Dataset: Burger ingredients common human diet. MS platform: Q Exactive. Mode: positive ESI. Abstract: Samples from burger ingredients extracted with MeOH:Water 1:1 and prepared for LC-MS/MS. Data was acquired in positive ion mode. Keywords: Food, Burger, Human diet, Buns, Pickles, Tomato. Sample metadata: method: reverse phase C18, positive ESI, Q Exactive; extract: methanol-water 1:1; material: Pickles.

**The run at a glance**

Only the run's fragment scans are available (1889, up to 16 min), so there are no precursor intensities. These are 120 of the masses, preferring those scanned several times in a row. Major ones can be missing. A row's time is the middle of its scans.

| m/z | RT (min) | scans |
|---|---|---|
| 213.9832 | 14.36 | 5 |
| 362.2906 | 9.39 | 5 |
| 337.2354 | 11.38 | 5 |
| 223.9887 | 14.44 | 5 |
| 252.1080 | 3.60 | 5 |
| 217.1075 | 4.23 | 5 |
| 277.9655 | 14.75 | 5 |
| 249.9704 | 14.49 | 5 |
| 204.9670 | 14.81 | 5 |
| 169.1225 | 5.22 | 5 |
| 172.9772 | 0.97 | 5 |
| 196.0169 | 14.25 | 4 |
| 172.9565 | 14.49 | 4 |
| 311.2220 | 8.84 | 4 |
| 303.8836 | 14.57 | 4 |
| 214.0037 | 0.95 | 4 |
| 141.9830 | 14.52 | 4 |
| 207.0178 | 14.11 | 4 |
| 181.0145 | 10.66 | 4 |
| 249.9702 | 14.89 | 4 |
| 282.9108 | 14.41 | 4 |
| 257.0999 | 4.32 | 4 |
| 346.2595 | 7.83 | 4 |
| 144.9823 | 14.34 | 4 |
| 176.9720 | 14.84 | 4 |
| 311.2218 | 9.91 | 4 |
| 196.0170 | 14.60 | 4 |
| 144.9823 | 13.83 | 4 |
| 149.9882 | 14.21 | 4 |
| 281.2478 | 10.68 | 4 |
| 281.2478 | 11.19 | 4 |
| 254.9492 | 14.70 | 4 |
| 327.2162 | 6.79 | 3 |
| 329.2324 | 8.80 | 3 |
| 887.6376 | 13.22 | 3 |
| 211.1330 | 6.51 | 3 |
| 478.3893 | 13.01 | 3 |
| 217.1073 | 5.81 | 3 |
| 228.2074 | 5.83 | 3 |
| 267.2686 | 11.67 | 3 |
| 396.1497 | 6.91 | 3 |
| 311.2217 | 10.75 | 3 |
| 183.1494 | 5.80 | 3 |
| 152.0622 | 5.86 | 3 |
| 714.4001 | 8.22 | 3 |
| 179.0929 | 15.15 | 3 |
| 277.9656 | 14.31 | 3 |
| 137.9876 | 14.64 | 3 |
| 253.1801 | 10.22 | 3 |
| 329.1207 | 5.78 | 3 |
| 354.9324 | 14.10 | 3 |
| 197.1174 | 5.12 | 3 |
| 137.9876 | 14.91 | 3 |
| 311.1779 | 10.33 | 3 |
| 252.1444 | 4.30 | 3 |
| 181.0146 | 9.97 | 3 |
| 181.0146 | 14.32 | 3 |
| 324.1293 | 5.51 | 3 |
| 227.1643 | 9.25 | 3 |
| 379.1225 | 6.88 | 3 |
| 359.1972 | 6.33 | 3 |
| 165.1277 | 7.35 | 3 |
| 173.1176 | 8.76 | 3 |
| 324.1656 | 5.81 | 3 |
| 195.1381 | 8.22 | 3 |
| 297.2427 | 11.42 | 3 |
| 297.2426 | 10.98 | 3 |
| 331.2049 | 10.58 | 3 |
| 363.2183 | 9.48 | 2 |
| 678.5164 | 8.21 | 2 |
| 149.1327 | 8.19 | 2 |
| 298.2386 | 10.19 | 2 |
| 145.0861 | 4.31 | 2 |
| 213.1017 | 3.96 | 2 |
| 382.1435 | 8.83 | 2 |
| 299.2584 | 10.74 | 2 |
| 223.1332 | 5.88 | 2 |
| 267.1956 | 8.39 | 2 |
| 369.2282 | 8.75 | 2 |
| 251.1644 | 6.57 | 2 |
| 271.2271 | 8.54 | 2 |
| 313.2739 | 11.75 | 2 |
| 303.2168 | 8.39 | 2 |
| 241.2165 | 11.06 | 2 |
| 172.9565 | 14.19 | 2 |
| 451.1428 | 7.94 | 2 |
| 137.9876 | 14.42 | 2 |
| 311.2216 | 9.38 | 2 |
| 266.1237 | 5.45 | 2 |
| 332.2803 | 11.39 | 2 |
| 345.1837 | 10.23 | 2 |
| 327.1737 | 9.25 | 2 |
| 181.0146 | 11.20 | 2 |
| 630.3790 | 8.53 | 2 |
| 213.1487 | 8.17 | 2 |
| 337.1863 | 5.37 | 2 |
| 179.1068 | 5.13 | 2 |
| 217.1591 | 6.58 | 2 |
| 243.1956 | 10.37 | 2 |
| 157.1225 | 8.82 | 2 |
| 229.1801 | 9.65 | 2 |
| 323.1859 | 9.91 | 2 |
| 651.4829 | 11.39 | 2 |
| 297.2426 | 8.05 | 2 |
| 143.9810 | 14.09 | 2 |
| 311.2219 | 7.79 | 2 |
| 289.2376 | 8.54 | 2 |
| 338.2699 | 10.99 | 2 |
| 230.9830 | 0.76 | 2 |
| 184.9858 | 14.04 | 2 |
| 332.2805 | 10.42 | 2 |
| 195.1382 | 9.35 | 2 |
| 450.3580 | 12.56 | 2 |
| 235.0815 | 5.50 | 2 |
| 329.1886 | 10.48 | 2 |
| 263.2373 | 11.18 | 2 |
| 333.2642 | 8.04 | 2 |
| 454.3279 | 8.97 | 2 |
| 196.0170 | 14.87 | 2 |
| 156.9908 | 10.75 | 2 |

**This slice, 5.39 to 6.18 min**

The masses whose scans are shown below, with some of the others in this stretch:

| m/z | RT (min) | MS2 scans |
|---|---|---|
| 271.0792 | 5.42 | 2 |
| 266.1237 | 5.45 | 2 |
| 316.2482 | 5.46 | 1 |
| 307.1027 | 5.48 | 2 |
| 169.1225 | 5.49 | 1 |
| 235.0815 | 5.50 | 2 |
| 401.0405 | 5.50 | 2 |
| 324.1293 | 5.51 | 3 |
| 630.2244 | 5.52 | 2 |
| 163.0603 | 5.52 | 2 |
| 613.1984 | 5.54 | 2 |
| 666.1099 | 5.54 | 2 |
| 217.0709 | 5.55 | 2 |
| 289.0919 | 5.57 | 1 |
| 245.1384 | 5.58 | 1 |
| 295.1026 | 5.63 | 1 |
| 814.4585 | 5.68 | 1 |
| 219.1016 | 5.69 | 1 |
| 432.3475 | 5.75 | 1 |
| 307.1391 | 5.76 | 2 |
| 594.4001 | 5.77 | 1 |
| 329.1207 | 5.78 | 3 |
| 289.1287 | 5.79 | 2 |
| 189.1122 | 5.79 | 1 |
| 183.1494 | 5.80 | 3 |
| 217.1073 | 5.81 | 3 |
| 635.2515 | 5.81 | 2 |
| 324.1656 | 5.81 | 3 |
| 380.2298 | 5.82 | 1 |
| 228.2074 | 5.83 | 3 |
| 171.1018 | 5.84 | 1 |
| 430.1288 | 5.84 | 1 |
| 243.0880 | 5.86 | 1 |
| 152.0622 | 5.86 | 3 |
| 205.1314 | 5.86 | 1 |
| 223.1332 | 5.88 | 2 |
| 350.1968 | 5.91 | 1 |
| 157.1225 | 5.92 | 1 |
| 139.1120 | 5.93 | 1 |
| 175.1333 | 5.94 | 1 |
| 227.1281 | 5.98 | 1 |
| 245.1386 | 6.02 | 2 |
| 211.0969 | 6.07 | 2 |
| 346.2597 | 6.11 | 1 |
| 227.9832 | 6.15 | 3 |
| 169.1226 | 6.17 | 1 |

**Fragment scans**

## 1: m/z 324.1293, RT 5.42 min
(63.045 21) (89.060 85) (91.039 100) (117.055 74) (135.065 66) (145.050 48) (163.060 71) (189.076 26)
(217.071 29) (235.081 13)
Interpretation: Ion formula C12H22NO9+; adduct and structure open.
Fragment ions:
- 235.081 = C9H15O7+ (loss of C3H7NO2)
- 217.071 = C9H13O6+
- 189.076 = C8H13O5+
- 163.060 = C6H11O5+
- 145.050 = C6H9O4+
- 135.065 = C5H11O4+
- 117.055 = C5H9O3+
- 91.039 = C3H7O3+
- 89.060 = C4H9O2+
- 63.045 = C2H7O2+

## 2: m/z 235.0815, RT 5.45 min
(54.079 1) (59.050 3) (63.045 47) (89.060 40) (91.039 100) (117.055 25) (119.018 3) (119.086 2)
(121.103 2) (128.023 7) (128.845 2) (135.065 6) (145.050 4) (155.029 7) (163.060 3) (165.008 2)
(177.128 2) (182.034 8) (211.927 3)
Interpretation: Ion C9H15O7+, likely [M+H]+ of C9H14O7; structure open.
Fragment ions:
- 145.050 = C6H9O4+ (loss of C3H6O3)
- 135.065 = C5H11O4+
- 117.055 = C5H9O3+
- 91.039 = C3H7O3+
- 89.060 = C4H9O2+
- 63.045 = C2H7O2+
Possible structures for C9H14O7 [M+H]+ (probability):
- 2-[2-(2-hydroxypropanoyloxy)propanoyloxy]propanoic acid, CC(O)C(=O)OC(C)C(=O)OC(C)C(=O)O (0.33)
- CC(O)C(=O)OC(=O)C(C)OC(=O)C(C)O (0.05)
- COC(=O)COC(=O)C(C)OC(=O)C(C)O (0.04)
- not listed (0.58)

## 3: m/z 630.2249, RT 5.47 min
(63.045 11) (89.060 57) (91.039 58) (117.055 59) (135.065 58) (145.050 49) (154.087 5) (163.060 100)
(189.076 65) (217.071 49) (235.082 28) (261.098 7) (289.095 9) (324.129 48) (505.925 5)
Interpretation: Ion formula C24H40NO18+; adduct and structure open. Likely class: Carboxylic acids and derivatives.
Fragment ions:
- 324.129 = C12H22NO9+
- 261.098 = C11H17O7+
- 235.082 = C9H15O7+
- 217.071 = C9H13O6+
- 189.076 = C8H13O5+
- 163.060 = C6H11O5+
- 154.087 = C8H12NO2+
- 145.050 = C6H9O4+
- 135.065 = C5H11O4+
- 117.055 = C5H9O3+
- 91.039 = C3H7O3+
- 89.060 = C4H9O2+
- 63.045 = C2H7O2+

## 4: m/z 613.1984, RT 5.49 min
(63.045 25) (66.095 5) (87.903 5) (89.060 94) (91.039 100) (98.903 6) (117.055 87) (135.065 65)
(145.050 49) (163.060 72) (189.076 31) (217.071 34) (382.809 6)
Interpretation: Best ion formula, uncertain: C24H37O18+.
Fragment ions:
- 217.071 = C9H13O6+
- 189.076 = C8H13O5+
- 163.060 = C6H11O5+
- 145.050 = C6H9O4+
- 135.065 = C5H11O4+
- 117.055 = C5H9O3+
- 91.039 = C3H7O3+
- 89.060 = C4H9O2+
- 63.045 = C2H7O2+
Possible structures (probability):
- CC(O)C(=O)OC(C)C(=O)OC(C)C(=O)OC(C)C(=O)O as [2M+H]+ (0.20)
- CC(O)C(=O)OC(C)C(=O)OC(C)C(=O)OC(C)C(=O)OC(C)C(=O)OC(C)C(=O)OC(C)C(=O)OC(C)C(O)(O)O as [M+H]+ (in silico) (0.09)
- not listed (0.71)

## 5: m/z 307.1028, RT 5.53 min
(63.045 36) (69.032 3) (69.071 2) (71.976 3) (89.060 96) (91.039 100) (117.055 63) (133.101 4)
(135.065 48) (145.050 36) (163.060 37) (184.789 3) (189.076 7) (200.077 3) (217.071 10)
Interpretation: Ion formula C12H19O9+; adduct and structure open.
Fragment ions:
- 217.071 = C9H13O6+ (loss of C3H6O3)
- 189.076 = C8H13O5+
- 163.060 = C6H11O5+
- 145.050 = C6H9O4+
- 135.065 = C5H11O4+
- 133.101 = C10H13+
- 117.055 = C5H9O3+
- 91.039 = C3H7O3+
- 89.060 = C4H9O2+
- 63.045 = C2H7O2+

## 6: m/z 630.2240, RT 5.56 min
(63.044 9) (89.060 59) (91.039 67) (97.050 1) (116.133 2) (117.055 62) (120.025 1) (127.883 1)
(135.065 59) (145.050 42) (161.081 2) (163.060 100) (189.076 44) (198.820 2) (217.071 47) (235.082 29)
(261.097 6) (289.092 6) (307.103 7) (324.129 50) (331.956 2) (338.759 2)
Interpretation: Ion formula C24H40NO18+; adduct and structure open. Likely class: Carboxylic acids and derivatives.
Fragment ions:
- 324.129 = C12H22NO9+
- 307.103 = C12H19O9+
- 289.092 = C12H17O8+
- 261.097 = C11H17O7+
- 235.082 = C9H15O7+
- 217.071 = C9H13O6+
- 189.076 = C8H13O5+
- 163.060 = C6H11O5+
- 145.050 = C6H9O4+
- 135.065 = C5H11O4+
- 117.055 = C5H9O3+
- 91.039 = C3H7O3+
- 89.060 = C4H9O2+
- 63.044 = C2H7O2+

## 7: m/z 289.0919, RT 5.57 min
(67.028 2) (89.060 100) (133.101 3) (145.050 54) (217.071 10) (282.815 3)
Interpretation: Best ion formula, uncertain: C12H17O8+.
Fragment ions:
- 217.071 = C9H13O6+ (loss of C3H4O2)
- 145.050 = C6H9O4+
- 89.060 = C4H9O2+

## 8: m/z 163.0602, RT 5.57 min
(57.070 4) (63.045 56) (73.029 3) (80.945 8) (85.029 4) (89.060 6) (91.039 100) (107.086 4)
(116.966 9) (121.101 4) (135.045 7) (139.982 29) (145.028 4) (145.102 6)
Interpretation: Ion formula C6H11O5+; adduct and structure open.
Fragment ions:
- 91.039 = C3H7O3+ (loss of C3H4O2)
- 89.060 = C4H9O2+ (loss of C2H2O3)
- 63.045 = C2H7O2+
- 57.070 = C4H9+

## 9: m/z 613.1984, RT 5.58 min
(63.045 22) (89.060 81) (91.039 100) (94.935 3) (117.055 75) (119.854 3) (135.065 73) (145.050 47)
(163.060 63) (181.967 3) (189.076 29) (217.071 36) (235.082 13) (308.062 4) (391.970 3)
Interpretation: Best ion formula, uncertain: C24H37O18+.
Fragment ions:
- 235.082 = C9H15O7+
- 217.071 = C9H13O6+
- 189.076 = C8H13O5+
- 163.060 = C6H11O5+
- 145.050 = C6H9O4+
- 135.065 = C5H11O4+
- 117.055 = C5H9O3+
- 91.039 = C3H7O3+
- 89.060 = C4H9O2+
- 63.045 = C2H7O2+

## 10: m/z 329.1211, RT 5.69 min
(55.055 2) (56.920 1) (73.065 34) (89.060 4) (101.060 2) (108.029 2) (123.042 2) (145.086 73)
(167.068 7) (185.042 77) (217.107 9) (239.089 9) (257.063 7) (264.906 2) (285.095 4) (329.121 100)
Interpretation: Ion C13H22NaO8+, likely [M+Na]+ of C13H22O8; structure open.
Fragment ions:
- 329.121 = C13H22NaO8+ precursor
- 285.095 = C11H18NaO7+ (loss of C2H4O)
- 257.063 = C9H14NaO7+ (loss of C4H8O)
- 239.089 = C10H16NaO5+ (loss of C3H6O3)
- 217.107 = C10H17O5+
- 185.042 = C6H10NaO5+
- 167.068 = C7H12NaO3+
- 145.086 = C7H13O3+
- 89.060 = C4H9O2+
- 73.065 = C4H9O+

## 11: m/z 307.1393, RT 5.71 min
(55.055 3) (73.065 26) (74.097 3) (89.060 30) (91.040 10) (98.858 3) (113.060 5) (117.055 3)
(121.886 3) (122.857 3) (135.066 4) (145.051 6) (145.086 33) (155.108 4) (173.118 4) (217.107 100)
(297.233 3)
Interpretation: Comes out with scan 10, and the two masses fit one molecule, C13H22O8, as [M+Na]+ there and [M+H]+ here. The ion is then C13H23O8+.
Fragment ions:
- 217.107 = C10H17O5+ (loss of C3H6O3)
- 173.118 = C9H17O3+
- 145.086 = C7H13O3+
- 145.051 = C6H9O4+
- 113.060 = C6H9O2+
- 91.040 = C3H7O3+
- 89.060 = C4H9O2+
- 73.065 = C4H9O+

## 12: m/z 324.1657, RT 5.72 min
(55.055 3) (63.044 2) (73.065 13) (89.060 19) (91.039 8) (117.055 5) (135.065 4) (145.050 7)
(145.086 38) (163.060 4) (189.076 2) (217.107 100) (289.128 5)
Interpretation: Appears at about the same time as scan 10, and together they fit one molecule, C13H22O8, as [M+Na]+ there and [M+NH4]+ here. The ion is then C13H26NO8+.
Fragment ions:
- 289.128 = C13H21O7+ (loss of H2O + NH3)
- 217.107 = C10H17O5+
- 163.060 = C6H11O5+
- 145.086 = C7H13O3+
- 145.050 = C6H9O4+
- 135.065 = C5H11O4+
- 117.055 = C5H9O3+
- 91.039 = C3H7O3+
- 89.060 = C4H9O2+
- 73.065 = C4H9O+

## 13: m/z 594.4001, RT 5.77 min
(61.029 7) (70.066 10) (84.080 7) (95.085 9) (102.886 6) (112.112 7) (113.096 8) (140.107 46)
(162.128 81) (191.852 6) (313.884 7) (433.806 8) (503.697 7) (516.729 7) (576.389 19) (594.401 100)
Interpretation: Ion formula C33H56NO8+; adduct and structure open. Likely class: Steroids and steroid derivatives.
Fragment ions:
- 594.401 = C33H56NO8+ precursor
- 576.389 = C33H54NO7+ (loss of H2O)
- 162.128 = C11H16N+
- 140.107 = C8H14NO+
- 113.096 = C7H13O+
- 112.112 = C7H14N+
- 95.085 = C7H11+
- 84.080 = C5H10N+
- 70.066 = C4H8N+
- 61.029 = C2H5O2+

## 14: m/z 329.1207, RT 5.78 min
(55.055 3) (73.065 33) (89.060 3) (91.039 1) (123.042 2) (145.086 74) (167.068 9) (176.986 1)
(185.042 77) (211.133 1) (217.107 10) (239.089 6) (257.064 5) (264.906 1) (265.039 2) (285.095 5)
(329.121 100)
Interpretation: Ion C13H22NaO8+, likely [M+Na]+ of C13H22O8; structure open.
Fragment ions:
- 329.121 = C13H22NaO8+ precursor
- 285.095 = C11H18NaO7+ (loss of C2H4O)
- 257.064 = C9H14NaO7+ (loss of C4H8O)
- 239.089 = C10H16NaO5+ (loss of C3H6O3)
- 217.107 = C10H17O5+
- 185.042 = C6H10NaO5+
- 167.068 = C7H12NaO3+
- 145.086 = C7H13O3+
- 73.065 = C4H9O+
- 55.055 = C4H7+

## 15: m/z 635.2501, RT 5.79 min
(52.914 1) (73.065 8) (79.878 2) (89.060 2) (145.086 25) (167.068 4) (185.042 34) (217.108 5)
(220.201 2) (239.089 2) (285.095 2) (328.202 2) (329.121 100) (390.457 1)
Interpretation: Comes out with scan 10, and the two masses fit one molecule, C13H22O8, as [M+Na]+ there and [2M+Na]+ here. The ion is then C26H44NaO16+.
Fragment ions:
- 329.121 = C13H22NaO8+
- 217.108 = C10H17O5+
- 185.042 = C6H10NaO5+
- 145.086 = C7H13O3+
- 73.065 = C4H9O+

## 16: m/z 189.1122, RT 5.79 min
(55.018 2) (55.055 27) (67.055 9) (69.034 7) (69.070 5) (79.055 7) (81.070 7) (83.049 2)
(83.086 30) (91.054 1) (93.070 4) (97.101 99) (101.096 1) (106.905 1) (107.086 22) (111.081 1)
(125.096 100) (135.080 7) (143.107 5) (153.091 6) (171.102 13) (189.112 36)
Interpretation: [M+H]+ of Azelaic acid (C9H16O4); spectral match. O=C(O)CCCCCCCC(=O)O.
Fragment ions:
- 189.112 = C9H17O4+ precursor
- 171.102 = C9H15O3+ (loss of H2O)
- 153.091 = C9H13O2+ (loss of 2 H2O)
- 143.107 = C8H15O2+ (loss of CH2O2)
- 135.080 = C9H11O+ (loss of 3 H2O)
- 125.096 = C8H13O+ (loss of CH2O2 + H2O)
- 111.081 = C7H11O+ (loss of C2H6O3)
- 107.086 = C8H11+
- 101.096 = C6H13O+ (loss of C3H4O3)
- 97.101 = C7H13+ (loss of C2H4O4)
- 93.070 = C7H9+
- 91.054 = C7H7+
- 83.086 = C6H11+
- 83.049 = C5H7O+
- 81.070 = C6H9+
- 79.055 = C6H7+
- 69.070 = C5H9+
- 69.034 = C4H5O+
- 67.055 = C5H7+
- 55.055 = C4H7+
- 55.018 = C3H3O+

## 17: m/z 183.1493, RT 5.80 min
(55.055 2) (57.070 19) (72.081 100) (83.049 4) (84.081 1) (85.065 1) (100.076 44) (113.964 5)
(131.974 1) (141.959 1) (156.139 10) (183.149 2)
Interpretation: Ion formula C10H19N2O+; adduct and structure open.
Fragment ions:
- 183.149 = C10H19N2O+ precursor
- 156.139 = C9H18NO+ (loss of HCN)
- 100.076 = C5H10NO+ (loss of C5H9N)
- 72.081 = C4H10N+
- 57.070 = C4H9+

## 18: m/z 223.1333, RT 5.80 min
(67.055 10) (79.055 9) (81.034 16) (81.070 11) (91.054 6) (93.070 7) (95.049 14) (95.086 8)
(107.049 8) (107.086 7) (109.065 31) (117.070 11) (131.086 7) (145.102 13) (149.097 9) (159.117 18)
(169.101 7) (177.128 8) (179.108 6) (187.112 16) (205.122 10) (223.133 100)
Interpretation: Ion formula C13H19O3+; adduct and structure open.
Fragment ions:
- 223.133 = C13H19O3+ precursor
- 205.122 = C13H17O2+ (loss of H2O)
- 187.112 = C13H15O+ (loss of 2 H2O)
- 179.108 = C11H15O2+ (loss of C2H4O)
- 177.128 = C12H17O+ (loss of CH2O2)
- 169.101 = C13H13+ (loss of 3 H2O)
- 159.117 = C12H15+ (loss of CH2O2 + H2O)
- 149.097 = C10H13O+ (loss of C3H6O2)
- 145.102 = C11H13+ (loss of C2H6O3)
- 131.086 = C10H11+ (loss of C3H8O3)
- 117.070 = C9H9+
- 109.065 = C7H9O+
- 107.086 = C8H11+
- 107.049 = C7H7O+
- 95.086 = C7H11+
- 95.049 = C6H7O+
- 93.070 = C7H9+
- 91.054 = C7H7+
- 81.070 = C6H9+
- 81.034 = C5H5O+
- 79.055 = C6H7+
- 67.055 = C5H7+

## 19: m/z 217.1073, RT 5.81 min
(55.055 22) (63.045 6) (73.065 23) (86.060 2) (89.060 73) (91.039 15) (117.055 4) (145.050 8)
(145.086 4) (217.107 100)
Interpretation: Formula only (level 4): ion C10H17O5+; adduct uncertain.
Fragment ions:
- 217.107 = C10H17O5+ precursor
- 145.086 = C7H13O3+ (loss of C3H4O2)
- 145.050 = C6H9O4+ (loss of C4H8O)
- 117.055 = C5H9O3+
- 91.039 = C3H7O3+
- 89.060 = C4H9O2+
- 73.065 = C4H9O+
- 63.045 = C2H7O2+
- 55.055 = C4H7+

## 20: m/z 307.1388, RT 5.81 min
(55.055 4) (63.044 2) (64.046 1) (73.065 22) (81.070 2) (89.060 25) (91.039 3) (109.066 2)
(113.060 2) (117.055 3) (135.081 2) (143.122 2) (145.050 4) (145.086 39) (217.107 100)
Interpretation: Appears at about the same time as scan 10, and the two masses fit one molecule, C13H22O8, as [M+Na]+ there and [M+H]+ here. The ion is then C13H23O8+.
Fragment ions:
- 217.107 = C10H17O5+ (loss of C3H6O3)
- 145.086 = C7H13O3+
- 89.060 = C4H9O2+
- 73.065 = C4H9O+
- 55.055 = C4H7+

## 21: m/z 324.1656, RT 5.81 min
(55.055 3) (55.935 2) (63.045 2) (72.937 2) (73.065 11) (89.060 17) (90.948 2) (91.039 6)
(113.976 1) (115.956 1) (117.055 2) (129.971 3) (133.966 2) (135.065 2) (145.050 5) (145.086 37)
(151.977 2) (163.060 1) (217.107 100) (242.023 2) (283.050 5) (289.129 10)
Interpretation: Appears at about the same time as scan 10, and together they fit one molecule, C13H22O8, as [M+Na]+ there and [M+NH4]+ here. So this ion is probably C13H26NO8+.
Fragment ions:
- 289.129 = C13H21O7+ (loss of H2O + NH3)
- 217.107 = C10H17O5+
- 145.086 = C7H13O3+
- 145.050 = C6H9O4+
- 91.039 = C3H7O3+
- 89.060 = C4H9O2+
- 73.065 = C4H9O+

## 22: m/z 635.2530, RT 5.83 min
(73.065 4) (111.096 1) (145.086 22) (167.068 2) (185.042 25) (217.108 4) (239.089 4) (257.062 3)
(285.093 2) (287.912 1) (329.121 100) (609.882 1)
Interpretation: Appears at about the same time as scan 10, and the two masses fit one molecule, C13H22O8, as [M+Na]+ there and [2M+Na]+ here. The ion is then C26H44NaO16+.
Fragment ions:
- 329.121 = C13H22NaO8+
- 185.042 = C6H10NaO5+
- 145.086 = C7H13O3+
- 73.065 = C4H9O+

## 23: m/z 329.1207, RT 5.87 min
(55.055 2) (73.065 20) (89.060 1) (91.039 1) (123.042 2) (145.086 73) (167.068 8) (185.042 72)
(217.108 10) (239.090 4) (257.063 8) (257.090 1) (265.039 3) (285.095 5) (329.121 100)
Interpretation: Ion C13H22NaO8+, likely [M+Na]+ of C13H22O8; structure open.
Fragment ions:
- 329.121 = C13H22NaO8+ precursor
- 285.095 = C11H18NaO7+ (loss of C2H4O)
- 257.063 = C9H14NaO7+ (loss of C4H8O)
- 239.090 = C10H16NaO5+ (loss of C3H6O3)
- 217.108 = C10H17O5+
- 185.042 = C6H10NaO5+
- 167.068 = C7H12NaO3+
- 145.086 = C7H13O3+
- 73.065 = C4H9O+

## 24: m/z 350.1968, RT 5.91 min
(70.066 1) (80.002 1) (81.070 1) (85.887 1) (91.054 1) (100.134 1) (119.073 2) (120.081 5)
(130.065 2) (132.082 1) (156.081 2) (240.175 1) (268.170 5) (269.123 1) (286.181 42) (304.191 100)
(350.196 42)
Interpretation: Ion C19H28NO5+, likely [M+H]+ of C19H27NO5; structure open.
Fragment ions:
- 350.196 = C19H28NO5+ precursor
- 304.191 = C18H26NO3+ (loss of CH2O2)
- 286.181 = C18H24NO2+ (loss of CH2O2 + H2O)
- 268.170 = C18H22NO+
- 120.081 = C8H10N+

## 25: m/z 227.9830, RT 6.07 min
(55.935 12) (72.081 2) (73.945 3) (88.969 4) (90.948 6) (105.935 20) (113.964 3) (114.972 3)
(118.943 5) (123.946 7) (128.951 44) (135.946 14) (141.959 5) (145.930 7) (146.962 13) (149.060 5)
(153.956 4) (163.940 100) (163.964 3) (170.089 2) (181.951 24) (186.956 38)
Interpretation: Likely inorganic or metal-containing ion.

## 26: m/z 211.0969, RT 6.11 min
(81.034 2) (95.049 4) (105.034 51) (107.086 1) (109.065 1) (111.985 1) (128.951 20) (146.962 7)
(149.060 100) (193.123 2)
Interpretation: Likely 2-(2-Hydroxyethoxy)ethyl benzoate, O=C(OCCOCCO)c1ccccc1 (C11H14O4, [M+H]+).
Fragment ions:
- 149.060 = C9H9O2+ (*CCOC(=O)c1ccccc1)
- 105.034 = C7H5O+ benzoyl
Possible structures for C11H14O4 [M+H]+ (probability):
- 2-(2-Hydroxyethoxy)ethyl benzoate, O=C(OCCOCCO)c1ccccc1 (0.74)
- not listed (0.26)

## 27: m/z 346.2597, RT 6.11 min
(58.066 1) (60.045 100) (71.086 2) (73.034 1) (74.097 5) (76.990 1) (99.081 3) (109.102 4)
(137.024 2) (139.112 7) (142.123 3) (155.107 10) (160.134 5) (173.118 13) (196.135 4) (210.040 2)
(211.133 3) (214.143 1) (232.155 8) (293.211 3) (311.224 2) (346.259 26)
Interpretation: Formula candidates: C18H36NO5+, score 0.64. Under C18H36NO5+: assigned ions: 232.155 C11H22NO4+, 173.118 C9H17O3+, 160.134 C8H18NO2+, 155.107 C9H15O2+, 139.112 C9H15O+, 74.097 C4H12N+, 60.045 C2H6NO+.

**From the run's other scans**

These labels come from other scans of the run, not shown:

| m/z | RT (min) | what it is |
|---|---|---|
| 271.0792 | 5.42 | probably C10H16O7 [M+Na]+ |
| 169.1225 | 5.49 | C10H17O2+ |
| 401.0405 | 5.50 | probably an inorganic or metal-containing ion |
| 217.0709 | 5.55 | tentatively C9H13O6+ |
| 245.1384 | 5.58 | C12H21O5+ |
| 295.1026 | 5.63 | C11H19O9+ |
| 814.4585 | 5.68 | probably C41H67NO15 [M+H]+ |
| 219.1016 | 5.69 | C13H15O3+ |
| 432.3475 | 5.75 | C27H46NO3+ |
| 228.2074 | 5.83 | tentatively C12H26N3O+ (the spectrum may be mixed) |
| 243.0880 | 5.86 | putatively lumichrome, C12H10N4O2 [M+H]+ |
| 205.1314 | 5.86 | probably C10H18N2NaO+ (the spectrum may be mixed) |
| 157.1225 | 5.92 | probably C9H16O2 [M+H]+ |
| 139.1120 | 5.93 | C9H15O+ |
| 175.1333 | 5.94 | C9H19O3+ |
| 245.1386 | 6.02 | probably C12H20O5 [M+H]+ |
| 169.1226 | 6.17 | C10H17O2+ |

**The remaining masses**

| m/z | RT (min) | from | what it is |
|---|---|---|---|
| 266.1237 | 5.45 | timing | probably [M+NH4]+ of the molecule that gives 271.0792 (C10H16O7) |
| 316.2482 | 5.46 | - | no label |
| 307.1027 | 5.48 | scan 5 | C12H19O9+ |
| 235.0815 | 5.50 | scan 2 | probably C9H14O7 [M+H]+ |
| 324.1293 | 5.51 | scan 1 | C12H22NO9+ |
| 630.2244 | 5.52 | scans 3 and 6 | C24H40NO18+ |
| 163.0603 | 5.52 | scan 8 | C6H11O5+ |
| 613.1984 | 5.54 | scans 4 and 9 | tentatively C24H37O18+ |
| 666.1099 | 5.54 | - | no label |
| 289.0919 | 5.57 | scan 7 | tentatively C12H17O8+ |
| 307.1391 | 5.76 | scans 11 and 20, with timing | probably [M+H]+ of the molecule that gives 324.1656 (C13H22O8) |
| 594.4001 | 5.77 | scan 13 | C33H56NO8+ |
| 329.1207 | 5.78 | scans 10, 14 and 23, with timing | probably [M+Na]+ of the molecule that gives 324.1656 (C13H22O8) |
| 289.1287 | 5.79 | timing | probably [M+H-H2O]+ of the molecule that gives 324.1656 (C13H22O8) |
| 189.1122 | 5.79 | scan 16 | putatively Azelaic acid, C9H16O4 [M+H]+ |
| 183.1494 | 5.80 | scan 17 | C10H19N2O+ |
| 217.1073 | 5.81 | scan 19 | C10H17O5+ |
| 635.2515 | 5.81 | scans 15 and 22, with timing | probably [2M+Na]+ of the molecule that gives 324.1656 (C13H22O8) |
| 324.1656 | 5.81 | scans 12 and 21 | probably C13H22O8 [M+NH4]+ |
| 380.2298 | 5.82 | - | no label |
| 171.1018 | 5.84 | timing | probably [M+H-H2O]+ of the molecule that gives 189.1122 (putatively Azelaic acid) |
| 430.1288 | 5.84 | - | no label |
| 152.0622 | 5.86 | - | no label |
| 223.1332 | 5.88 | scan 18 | C13H19O3+ |
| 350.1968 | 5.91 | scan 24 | probably C19H27NO5 [M+H]+ |
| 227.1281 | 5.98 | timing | probably [M+H-H2O]+ of the molecule that gives 245.1386 (C12H20O5) |
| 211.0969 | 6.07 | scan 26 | likely 2-(2-Hydroxyethoxy)ethyl benzoate, C11H14O4 [M+H]+, usually a lab contaminant |
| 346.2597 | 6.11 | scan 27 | no label |
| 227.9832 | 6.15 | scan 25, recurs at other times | probably an inorganic or metal-containing ion (perhaps background, or a peak's tail) |

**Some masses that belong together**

- At 5.42 min, 2 masses probably come from one molecule, C10H16O7: 271.0792 [M+Na]+ and 266.1237 [M+NH4]+.
- At 5.79 min, 2 masses probably come from one molecule, putatively Azelaic acid (C9H16O4): 189.1122 [M+H]+ and 171.1018 [M+H-H2O]+.
- At 5.81 min, 5 masses probably come from one molecule, C13H22O8: 324.1656 [M+NH4]+, 307.1391 [M+H]+, 329.1207 [M+Na]+, 289.1287 [M+H-H2O]+ and 635.2515 [2M+Na]+.
- At 6.02 min, 2 masses probably come from one molecule, C12H20O5: 245.1386 [M+H]+ and 227.1281 [M+H-H2O]+.